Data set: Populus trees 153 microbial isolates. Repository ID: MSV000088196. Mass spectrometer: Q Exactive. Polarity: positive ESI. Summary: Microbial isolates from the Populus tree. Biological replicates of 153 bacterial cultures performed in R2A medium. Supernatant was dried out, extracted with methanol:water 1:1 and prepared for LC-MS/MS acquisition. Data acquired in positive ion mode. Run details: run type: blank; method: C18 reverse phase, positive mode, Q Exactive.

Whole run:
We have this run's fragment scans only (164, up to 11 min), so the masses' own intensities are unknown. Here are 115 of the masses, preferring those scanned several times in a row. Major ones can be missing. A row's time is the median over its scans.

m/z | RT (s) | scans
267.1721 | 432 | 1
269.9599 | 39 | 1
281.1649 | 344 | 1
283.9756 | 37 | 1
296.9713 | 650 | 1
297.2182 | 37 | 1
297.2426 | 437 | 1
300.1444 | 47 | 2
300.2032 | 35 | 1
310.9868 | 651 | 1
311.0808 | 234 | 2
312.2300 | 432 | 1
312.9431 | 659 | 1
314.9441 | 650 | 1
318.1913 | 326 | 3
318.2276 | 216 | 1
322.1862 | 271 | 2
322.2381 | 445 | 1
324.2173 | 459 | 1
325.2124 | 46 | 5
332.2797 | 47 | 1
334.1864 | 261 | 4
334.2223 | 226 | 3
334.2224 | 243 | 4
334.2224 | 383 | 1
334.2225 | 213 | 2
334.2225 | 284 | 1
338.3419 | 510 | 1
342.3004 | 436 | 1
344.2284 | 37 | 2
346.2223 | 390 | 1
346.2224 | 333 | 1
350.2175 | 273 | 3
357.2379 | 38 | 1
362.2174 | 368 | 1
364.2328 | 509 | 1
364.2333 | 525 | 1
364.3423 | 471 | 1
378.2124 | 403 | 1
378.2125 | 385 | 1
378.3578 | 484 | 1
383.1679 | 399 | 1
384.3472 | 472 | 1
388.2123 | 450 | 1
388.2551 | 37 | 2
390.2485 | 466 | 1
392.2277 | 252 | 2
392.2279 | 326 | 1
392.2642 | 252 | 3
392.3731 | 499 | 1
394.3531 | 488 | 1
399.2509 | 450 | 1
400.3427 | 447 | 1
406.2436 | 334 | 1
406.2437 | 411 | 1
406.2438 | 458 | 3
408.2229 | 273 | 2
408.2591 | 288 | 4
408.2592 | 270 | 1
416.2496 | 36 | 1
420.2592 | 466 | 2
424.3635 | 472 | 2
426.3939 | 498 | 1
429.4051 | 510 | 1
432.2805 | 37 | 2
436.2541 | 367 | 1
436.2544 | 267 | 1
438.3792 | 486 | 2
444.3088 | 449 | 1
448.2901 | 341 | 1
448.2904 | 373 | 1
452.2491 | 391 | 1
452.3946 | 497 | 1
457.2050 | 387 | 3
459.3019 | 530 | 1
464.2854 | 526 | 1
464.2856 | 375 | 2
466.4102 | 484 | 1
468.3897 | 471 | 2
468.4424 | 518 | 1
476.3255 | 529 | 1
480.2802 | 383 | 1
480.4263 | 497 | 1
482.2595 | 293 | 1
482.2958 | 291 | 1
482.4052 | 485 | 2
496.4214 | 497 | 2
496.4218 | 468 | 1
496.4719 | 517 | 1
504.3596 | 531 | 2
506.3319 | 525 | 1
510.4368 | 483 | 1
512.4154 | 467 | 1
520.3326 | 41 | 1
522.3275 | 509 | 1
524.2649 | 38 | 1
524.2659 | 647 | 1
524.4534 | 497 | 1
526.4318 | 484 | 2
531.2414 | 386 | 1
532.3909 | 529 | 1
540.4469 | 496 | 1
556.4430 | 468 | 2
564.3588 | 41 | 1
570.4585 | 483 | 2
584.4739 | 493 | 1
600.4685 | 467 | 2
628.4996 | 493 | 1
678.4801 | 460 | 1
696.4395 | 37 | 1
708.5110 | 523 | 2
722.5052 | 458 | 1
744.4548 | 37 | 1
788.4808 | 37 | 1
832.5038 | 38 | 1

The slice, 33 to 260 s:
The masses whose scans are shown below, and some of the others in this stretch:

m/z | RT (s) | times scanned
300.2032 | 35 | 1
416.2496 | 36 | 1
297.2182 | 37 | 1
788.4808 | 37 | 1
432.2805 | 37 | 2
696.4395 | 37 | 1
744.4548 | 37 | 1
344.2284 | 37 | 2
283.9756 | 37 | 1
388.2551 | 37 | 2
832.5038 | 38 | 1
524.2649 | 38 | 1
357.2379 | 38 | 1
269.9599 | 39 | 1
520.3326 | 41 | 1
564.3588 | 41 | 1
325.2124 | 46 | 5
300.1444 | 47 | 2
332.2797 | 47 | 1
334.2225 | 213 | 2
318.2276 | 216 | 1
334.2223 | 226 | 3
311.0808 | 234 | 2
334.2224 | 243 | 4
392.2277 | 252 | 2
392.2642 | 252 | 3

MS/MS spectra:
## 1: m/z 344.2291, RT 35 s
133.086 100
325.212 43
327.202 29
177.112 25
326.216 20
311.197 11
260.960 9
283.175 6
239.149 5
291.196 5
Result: [M+NH4]+ of C14H30O8; best candidate, uncertain: heptaethylene glycol, OCCOCCOCCOCCOCCOCCOCCO. This scan alone may not settle the call. (p = 0.53).
Fragment ions:
- 177.112: C8H17O4+
- 239.149: C10H23O6+
- 283.175: C12H27O7+ (C2H7NO lost)
- 327.202: C14H31O8+ (NH3 lost)
Candidates for C14H30O8 [M+NH4]+, with the chance of each:
- heptaethylene glycol, OCCOCCOCCOCCOCCOCCOCCO (0.53)
- other (0.47)

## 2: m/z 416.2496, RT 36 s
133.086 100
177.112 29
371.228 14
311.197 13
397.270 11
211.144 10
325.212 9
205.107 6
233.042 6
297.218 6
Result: Mass differences fit CH3NO to 371.228. No confident formula. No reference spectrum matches.

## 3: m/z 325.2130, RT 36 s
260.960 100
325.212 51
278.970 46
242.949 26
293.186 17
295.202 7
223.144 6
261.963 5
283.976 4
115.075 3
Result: Ion formula probably C17H29N2O4+. This scan alone may not settle the call. Some main peaks are unassigned, so the spectrum may be mixed.

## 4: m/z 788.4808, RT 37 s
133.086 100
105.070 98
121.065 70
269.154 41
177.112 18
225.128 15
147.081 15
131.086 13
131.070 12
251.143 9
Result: Ion C40H70NO14+, likely [M+NH4]+ of C40H66O14; structure open. (p = 0.79).
Fragment ions:
- 105.070: C8H9+
- 121.065: C8H9O+
- 131.086: C10H11+
- 147.081: C10H11O+
- 177.112: C8H17O4+
- 225.128: C16H17O+
- 251.143: C18H19O+
- 269.154: C18H21O2+

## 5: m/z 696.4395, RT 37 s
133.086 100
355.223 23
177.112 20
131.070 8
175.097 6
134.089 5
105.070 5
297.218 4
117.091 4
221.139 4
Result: [M+NH4]+ of C30H62O16; best candidate, uncertain: HO-PEG15-OH, OCCOCCOCCOCCOCCOCCOCCOCCOCCOCCOCCOCCOCCOCCOCCO. (p = 0.58). Likely class: Organooxygen compounds.
Fragment ions:
- 105.070: C8H9+
- 175.097: C8H15O4+
- 177.112: C8H17O4+
Candidates for C30H62O16 [M+NH4]+, with the chance of each:
- HO-PEG15-OH, OCCOCCOCCOCCOCCOCCOCCOCCOCCOCCOCCOCCOCCOCCOCCO (0.58)
- other (0.42)

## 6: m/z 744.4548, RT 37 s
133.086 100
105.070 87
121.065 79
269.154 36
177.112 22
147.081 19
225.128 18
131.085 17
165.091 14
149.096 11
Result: Ion C38H66NO13+, likely [M+NH4]+ of C38H62O13; structure open. (p = 0.85).
Fragment ions:
- 105.070: C8H9+
- 121.065: C8H9O+
- 131.085: C10H11+
- 147.081: C10H11O+
- 149.096: C10H13O+
- 165.091: C10H13O2+
- 177.112: C8H17O4+
- 225.128: C16H17O+
- 269.154: C18H21O2+
Candidates for C38H62O13 [M+NH4]+, with the chance of each:
- OCCOCCOCCOCCOCCOCCOCCOCCOCCOCCOCCOCCOc1ccc(CCc2ccccc2)cc1 (in silico) (0.09)
- CC(c1ccccc1)c1ccc(OCCOCCOCCOCCOCCOCCOCCOCCOCCOCCOCCOCCO)cc1 (in silico) (0.04)
- OCCOCCOCCOCCOCCOCCOCCOCCOCCOCCOCCOCCOc1ccccc1CCc1ccccc1 (in silico) (0.03)
- other (0.84)

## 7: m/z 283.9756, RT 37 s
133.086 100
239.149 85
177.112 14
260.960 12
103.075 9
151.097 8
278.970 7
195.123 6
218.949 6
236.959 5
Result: No confident formula. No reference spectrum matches.

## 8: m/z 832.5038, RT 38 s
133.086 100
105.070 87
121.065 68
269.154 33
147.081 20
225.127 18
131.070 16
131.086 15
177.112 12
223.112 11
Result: Ion C42H74NO15+, likely [M+NH4]+ of C42H70O15; structure open. (p = 0.85).
Fragment ions:
- 105.070: C8H9+
- 121.065: C8H9O+
- 131.086: C10H11+
- 147.081: C10H11O+
- 177.112: C8H17O4+
- 223.112: C16H15O+
- 225.127: C16H17O+
- 269.154: C18H21O2+
Candidates for C42H70O15 [M+NH4]+, with the chance of each:
- OCCOCCOCCOCCOCCOCCOCCOCCOCCOCCOCCOCCOCCOCCOc1ccc(CCc2ccccc2)cc1 (in silico) (0.13)
- CC(c1ccccc1)c1ccc(OCCOCCOCCOCCOCCOCCOCCOCCOCCOCCOCCOCCOCCOCCO)cc1 (in silico) (0.04)
- other (0.83)

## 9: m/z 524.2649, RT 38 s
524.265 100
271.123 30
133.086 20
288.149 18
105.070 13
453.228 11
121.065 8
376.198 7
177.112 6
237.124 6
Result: By mass alone: 121.065 C8H9O+, 105.070 C8H9+. No confident formula. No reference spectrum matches.

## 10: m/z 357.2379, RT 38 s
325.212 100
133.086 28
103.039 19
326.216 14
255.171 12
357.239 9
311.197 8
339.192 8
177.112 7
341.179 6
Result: Mass differences fit CH4O to 325.212. By mass alone: 103.039 C4H7O3+. Tentative formulas, best first: C18H33N2O5+, score 0.14. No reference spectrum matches.

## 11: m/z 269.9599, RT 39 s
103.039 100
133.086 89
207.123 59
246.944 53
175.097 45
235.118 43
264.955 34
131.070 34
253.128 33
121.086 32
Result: No confident formula. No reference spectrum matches.

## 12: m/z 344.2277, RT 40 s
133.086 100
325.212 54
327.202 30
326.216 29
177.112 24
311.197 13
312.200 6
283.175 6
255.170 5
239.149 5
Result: [M+NH4]+ of C14H30O8; best candidate, uncertain: heptaethylene glycol, OCCOCCOCCOCCOCCOCCOCCO. (p = 0.62).
Fragment ions:
- 177.112: C8H17O4+
- 239.149: C10H23O6+
- 283.175: C12H27O7+ (C2H7NO lost)
- 327.202: C14H31O8+ (NH3 lost)
Candidates for C14H30O8 [M+NH4]+, with the chance of each:
- heptaethylene glycol, OCCOCCOCCOCCOCCOCCOCCO (0.62)
- other (0.38)

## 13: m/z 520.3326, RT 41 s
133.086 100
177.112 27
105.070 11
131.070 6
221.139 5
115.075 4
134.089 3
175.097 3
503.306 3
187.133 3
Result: [M+NH4]+ of C22H46O12: undecaethylene glycol, OCCOCCOCCOCCOCCOCCOCCOCCOCCOCCOCCO, or an isomer much like it. (p = 0.92). Likely class: Organooxygen compounds.
Fragment ions:
- 105.070: C8H9+
- 177.112: C8H17O4+
- 221.139: C10H21O5+
Candidates for C22H46O12 [M+NH4]+, with the chance of each:
- undecaethylene glycol, OCCOCCOCCOCCOCCOCCOCCOCCOCCOCCOCCO (0.42)
- other (0.58)

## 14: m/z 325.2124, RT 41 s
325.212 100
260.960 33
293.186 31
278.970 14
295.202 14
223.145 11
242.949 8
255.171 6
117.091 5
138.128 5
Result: Ion C17H29N2O4+, likely [M+H]+ of C17H28N2O4; structure open. This scan alone may not settle the call. (p = 0.70).
Fragment ions:
- 117.091: C6H13O2+
- 138.128: C9H16N+
- 223.145: C12H19N2O2+
- 255.171: C13H23N2O3+ (C4H6O lost)
- 293.186: C16H25N2O3+ (CH4O lost)
- 295.202: C16H27N2O3+ (CH2O lost)
- 325.212: C17H29N2O4+ (precursor)

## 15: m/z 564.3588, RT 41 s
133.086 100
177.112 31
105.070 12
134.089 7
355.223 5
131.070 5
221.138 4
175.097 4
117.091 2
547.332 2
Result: [M+NH4]+ of C24H50O13, probably dodecaethylene glycol, OCCOCCOCCOCCOCCOCCOCCOCCOCCOCCOCCOCCO. (p = 0.90). Likely class: Organooxygen compounds.
Fragment ions:
- 105.070: C8H9+
- 177.112: C8H17O4+ (*CCOCCOCCOCCO)
- 221.138: C10H21O5+ (*CCOCCOCCOCCOCCO)
Candidates for C24H50O13 [M+NH4]+, with the chance of each:
- dodecaethylene glycol, OCCOCCOCCOCCOCCOCCOCCOCCOCCOCCOCCOCCO (0.90)
- other (0.10)

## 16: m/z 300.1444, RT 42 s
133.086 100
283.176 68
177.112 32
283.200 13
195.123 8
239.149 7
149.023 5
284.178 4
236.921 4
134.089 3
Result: Ion formula probably C14H22NO6+. (p = 0.57).
Fragment ions:
- 149.023: C8H5O3+
- 177.112: C8H17O4+
- 195.123: C8H19O5+

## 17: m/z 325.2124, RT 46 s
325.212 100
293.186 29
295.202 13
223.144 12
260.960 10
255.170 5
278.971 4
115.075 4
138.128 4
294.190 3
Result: Ion C17H29N2O4+, likely [M+H]+ of C17H28N2O4; structure open. (p = 0.82).
Fragment ions:
- 115.075: C6H11O2+
- 138.128: C9H16N+
- 223.144: C12H19N2O2+
- 255.170: C13H23N2O3+ (C4H6O lost)
- 293.186: C16H25N2O3+ (CH4O lost)
- 295.202: C16H27N2O3+ (CH2O lost)
- 325.212: C17H29N2O4+ (precursor)

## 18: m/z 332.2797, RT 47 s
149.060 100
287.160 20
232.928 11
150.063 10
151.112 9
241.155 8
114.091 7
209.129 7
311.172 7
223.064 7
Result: Ion formula probably C18H38NO4+.

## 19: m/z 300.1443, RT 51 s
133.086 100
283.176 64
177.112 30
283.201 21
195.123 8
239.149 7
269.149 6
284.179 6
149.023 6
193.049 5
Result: Ion formula probably C14H22NO6+. (p = 0.54).
Fragment ions:
- 149.023: C8H5O3+
- 177.112: C8H17O4+
- 195.123: C8H19O5+

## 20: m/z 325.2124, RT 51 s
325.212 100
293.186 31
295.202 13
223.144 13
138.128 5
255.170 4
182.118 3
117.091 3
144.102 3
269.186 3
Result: Ion C17H29N2O4+, likely [M+H]+ of C17H28N2O4; structure open. (p = 0.84).
Fragment ions:
- 117.091: C6H13O2+
- 138.128: C9H16N+
- 144.102: C7H14NO2+
- 182.118: C10H16NO2+
- 223.144: C12H19N2O2+
- 255.170: C13H23N2O3+ (C4H6O lost)
- 269.186: C14H25N2O3+ (C3H4O lost)
- 293.186: C16H25N2O3+ (CH4O lost)
- 295.202: C16H27N2O3+ (CH2O lost)
- 325.212: C17H29N2O4+ (precursor)

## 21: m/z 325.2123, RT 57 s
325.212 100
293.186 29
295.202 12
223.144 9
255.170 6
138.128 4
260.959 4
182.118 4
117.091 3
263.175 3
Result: Ion C17H29N2O4+, likely [M+H]+ of C17H28N2O4; structure open. (p = 0.83).
Fragment ions:
- 117.091: C6H13O2+
- 138.128: C9H16N+
- 182.118: C10H16NO2+
- 223.144: C12H19N2O2+
- 255.170: C13H23N2O3+ (C4H6O lost)
- 263.175: C15H23N2O2+ (C2H6O2 lost)
- 293.186: C16H25N2O3+ (CH4O lost)
- 295.202: C16H27N2O3+ (CH2O lost)
- 325.212: C17H29N2O4+ (precursor)

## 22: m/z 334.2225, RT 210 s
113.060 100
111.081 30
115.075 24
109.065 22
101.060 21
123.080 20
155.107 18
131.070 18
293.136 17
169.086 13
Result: Ion C16H32NO6+, likely [M+NH4]+ of C16H28O6; structure open. (p = 0.85).
Fragment ions:
- 101.060: C5H9O2+
- 109.065: C7H9O+
- 111.081: C7H11O+
- 113.060: C6H9O2+
- 115.075: C6H11O2+
- 155.107: C9H15O2+

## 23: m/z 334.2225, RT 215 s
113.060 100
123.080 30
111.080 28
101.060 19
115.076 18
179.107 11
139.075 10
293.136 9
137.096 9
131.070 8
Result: Ion C16H32NO6+, likely [M+NH4]+ of C16H28O6; structure open. (p = 0.86).
Fragment ions:
- 101.060: C5H9O2+
- 111.080: C7H11O+
- 113.060: C6H9O2+
- 115.076: C6H11O2+
- 137.096: C9H13O+
- 139.075: C8H11O2+
- 179.107: C11H15O2+

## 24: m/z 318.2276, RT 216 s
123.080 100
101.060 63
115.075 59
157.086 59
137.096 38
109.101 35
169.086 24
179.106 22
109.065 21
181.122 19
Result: Ion formula probably C16H32NO5+. (p = 0.57).
Fragment ions:
- 101.060: C5H9O2+
- 109.065: C7H9O+
- 109.101: C8H13+
- 115.075: C6H11O2+
- 137.096: C9H13O+
- 157.086: C8H13O3+

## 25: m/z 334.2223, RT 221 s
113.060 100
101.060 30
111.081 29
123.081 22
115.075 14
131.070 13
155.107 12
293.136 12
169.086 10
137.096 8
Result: Ion C16H32NO6+, likely [M+NH4]+ of C16H28O6; structure open. (p = 0.86).
Fragment ions:
- 101.060: C5H9O2+
- 111.081: C7H11O+
- 113.060: C6H9O2+
- 115.075: C6H11O2+
- 137.096: C9H13O+
- 155.107: C9H15O2+

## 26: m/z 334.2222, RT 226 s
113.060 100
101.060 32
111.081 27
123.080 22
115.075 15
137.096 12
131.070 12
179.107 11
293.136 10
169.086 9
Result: Ion C16H32NO6+, likely [M+NH4]+ of C16H28O6; structure open. (p = 0.86).
Fragment ions:
- 101.060: C5H9O2+
- 111.081: C7H11O+
- 113.060: C6H9O2+
- 115.075: C6H11O2+
- 137.096: C9H13O+
- 179.107: C11H15O2+

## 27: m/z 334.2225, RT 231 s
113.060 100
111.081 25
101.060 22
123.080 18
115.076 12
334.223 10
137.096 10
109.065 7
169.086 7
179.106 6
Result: Ion C16H32NO6+, likely [M+NH4]+ of C16H28O6; structure open. (p = 0.86).
Fragment ions:
- 101.060: C5H9O2+
- 109.065: C7H9O+
- 111.081: C7H11O+
- 113.060: C6H9O2+
- 115.076: C6H11O2+
- 137.096: C9H13O+
- 179.106: C11H15O2+
- 334.223: C16H32NO6+ (precursor)

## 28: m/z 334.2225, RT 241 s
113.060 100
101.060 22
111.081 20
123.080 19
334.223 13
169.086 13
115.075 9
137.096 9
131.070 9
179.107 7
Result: Ion C16H32NO6+, likely [M+NH4]+ of C16H28O6; structure open. (p = 0.86).
Fragment ions:
- 101.060: C5H9O2+
- 111.081: C7H11O+
- 113.060: C6H9O2+
- 115.075: C6H11O2+
- 137.096: C9H13O+
- 179.107: C11H15O2+
- 334.223: C16H32NO6+ (precursor)

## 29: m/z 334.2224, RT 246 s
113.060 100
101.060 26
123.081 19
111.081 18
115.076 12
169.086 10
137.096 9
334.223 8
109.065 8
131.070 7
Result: Ion C16H32NO6+, likely [M+NH4]+ of C16H28O6; structure open. (p = 0.86).
Fragment ions:
- 101.060: C5H9O2+
- 109.065: C7H9O+
- 111.081: C7H11O+
- 113.060: C6H9O2+
- 115.076: C6H11O2+
- 137.096: C9H13O+
- 334.223: C16H32NO6+ (precursor)

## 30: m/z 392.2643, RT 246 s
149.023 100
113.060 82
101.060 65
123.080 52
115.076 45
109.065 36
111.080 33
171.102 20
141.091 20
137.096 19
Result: Ion C19H38NO7+, likely [M+NH4]+ of C19H34O7; structure open. (p = 0.82).
Fragment ions:
- 101.060: C5H9O2+
- 109.065: C7H9O+
- 111.080: C7H11O+
- 113.060: C6H9O2+
- 115.076: C6H11O2+
- 137.096: C9H13O+
- 141.091: C8H13O2+
- 149.023: C8H5O3+
- 171.102: C9H15O3+

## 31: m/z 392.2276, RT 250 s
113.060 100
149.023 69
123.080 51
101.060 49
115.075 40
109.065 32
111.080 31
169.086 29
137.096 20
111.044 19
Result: Ion formula probably C18H34NO8+. (p = 0.54).
Fragment ions:
- 101.060: C5H9O2+
- 109.065: C7H9O+
- 111.044: C6H7O2+
- 111.080: C7H11O+
- 113.060: C6H9O2+
- 115.075: C6H11O2+
- 137.096: C9H13O+
- 149.023: C8H5O3+

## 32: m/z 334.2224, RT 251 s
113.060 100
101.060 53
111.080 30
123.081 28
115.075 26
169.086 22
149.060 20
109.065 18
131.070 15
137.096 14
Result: Ion C16H32NO6+, likely [M+NH4]+ of C16H28O6; structure open. (p = 0.86).
Fragment ions:
- 101.060: C5H9O2+
- 109.065: C7H9O+
- 111.080: C7H11O+
- 113.060: C6H9O2+
- 115.075: C6H11O2+
- 137.096: C9H13O+
- 149.060: C9H9O2+

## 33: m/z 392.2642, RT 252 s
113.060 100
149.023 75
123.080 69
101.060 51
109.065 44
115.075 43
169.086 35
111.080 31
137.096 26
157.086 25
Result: Ion C19H38NO7+, likely [M+NH4]+ of C19H34O7; structure open. (p = 0.82).
Fragment ions:
- 101.060: C5H9O2+
- 109.065: C7H9O+
- 111.080: C7H11O+
- 113.060: C6H9O2+
- 115.075: C6H11O2+
- 137.096: C9H13O+
- 149.023: C8H5O3+
- 157.086: C8H13O3+

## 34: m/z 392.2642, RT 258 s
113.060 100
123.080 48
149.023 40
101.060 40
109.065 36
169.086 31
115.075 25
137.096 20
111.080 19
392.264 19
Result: Ion C19H38NO7+, likely [M+NH4]+ of C19H34O7; structure open. (p = 0.82).
Fragment ions:
- 101.060: C5H9O2+
- 109.065: C7H9O+
- 111.080: C7H11O+
- 113.060: C6H9O2+
- 115.075: C6H11O2+
- 137.096: C9H13O+
- 149.023: C8H5O3+
- 392.264: C19H38NO7+ (precursor)

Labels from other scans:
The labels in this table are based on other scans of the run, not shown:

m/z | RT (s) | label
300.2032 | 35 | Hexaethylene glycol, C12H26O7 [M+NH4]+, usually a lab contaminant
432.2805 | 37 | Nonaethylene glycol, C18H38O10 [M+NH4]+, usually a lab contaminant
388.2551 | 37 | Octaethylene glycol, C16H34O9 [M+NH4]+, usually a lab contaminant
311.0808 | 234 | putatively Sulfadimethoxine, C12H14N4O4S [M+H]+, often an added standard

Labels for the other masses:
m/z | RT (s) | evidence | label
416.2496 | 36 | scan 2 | no label
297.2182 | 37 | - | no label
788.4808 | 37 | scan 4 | probably C40H66O14 [M+NH4]+
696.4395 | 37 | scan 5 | tentatively HO-PEG15-OH, C30H62O16 [M+NH4]+, usually a lab contaminant
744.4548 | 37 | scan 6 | probably C38H62O13 [M+NH4]+
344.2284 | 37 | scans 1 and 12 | tentatively heptaethylene glycol, C14H30O8 [M+NH4]+, usually a lab contaminant
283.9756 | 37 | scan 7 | no label
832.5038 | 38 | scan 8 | probably C42H70O15 [M+NH4]+
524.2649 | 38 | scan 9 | no label
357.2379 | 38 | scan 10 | no label
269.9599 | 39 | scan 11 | no label
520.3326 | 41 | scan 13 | undecaethylene glycol or an isomer, C22H46O12 [M+NH4]+, usually a lab contaminant
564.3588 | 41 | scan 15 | likely dodecaethylene glycol, C24H50O13 [M+NH4]+, usually a lab contaminant
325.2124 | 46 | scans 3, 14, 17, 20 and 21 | probably C17H28N2O4 [M+H]+
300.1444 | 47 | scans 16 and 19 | tentatively C14H22NO6+
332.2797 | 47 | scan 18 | tentatively C18H38NO4+
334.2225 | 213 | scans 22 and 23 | probably C16H28O6 [M+NH4]+
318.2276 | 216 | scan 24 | tentatively C16H32NO5+
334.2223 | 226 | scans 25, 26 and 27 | probably C16H28O6 [M+NH4]+
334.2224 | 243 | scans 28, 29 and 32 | probably C16H28O6 [M+NH4]+
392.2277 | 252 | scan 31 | tentatively C18H34NO8+
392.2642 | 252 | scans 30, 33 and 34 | probably C19H34O7 [M+NH4]+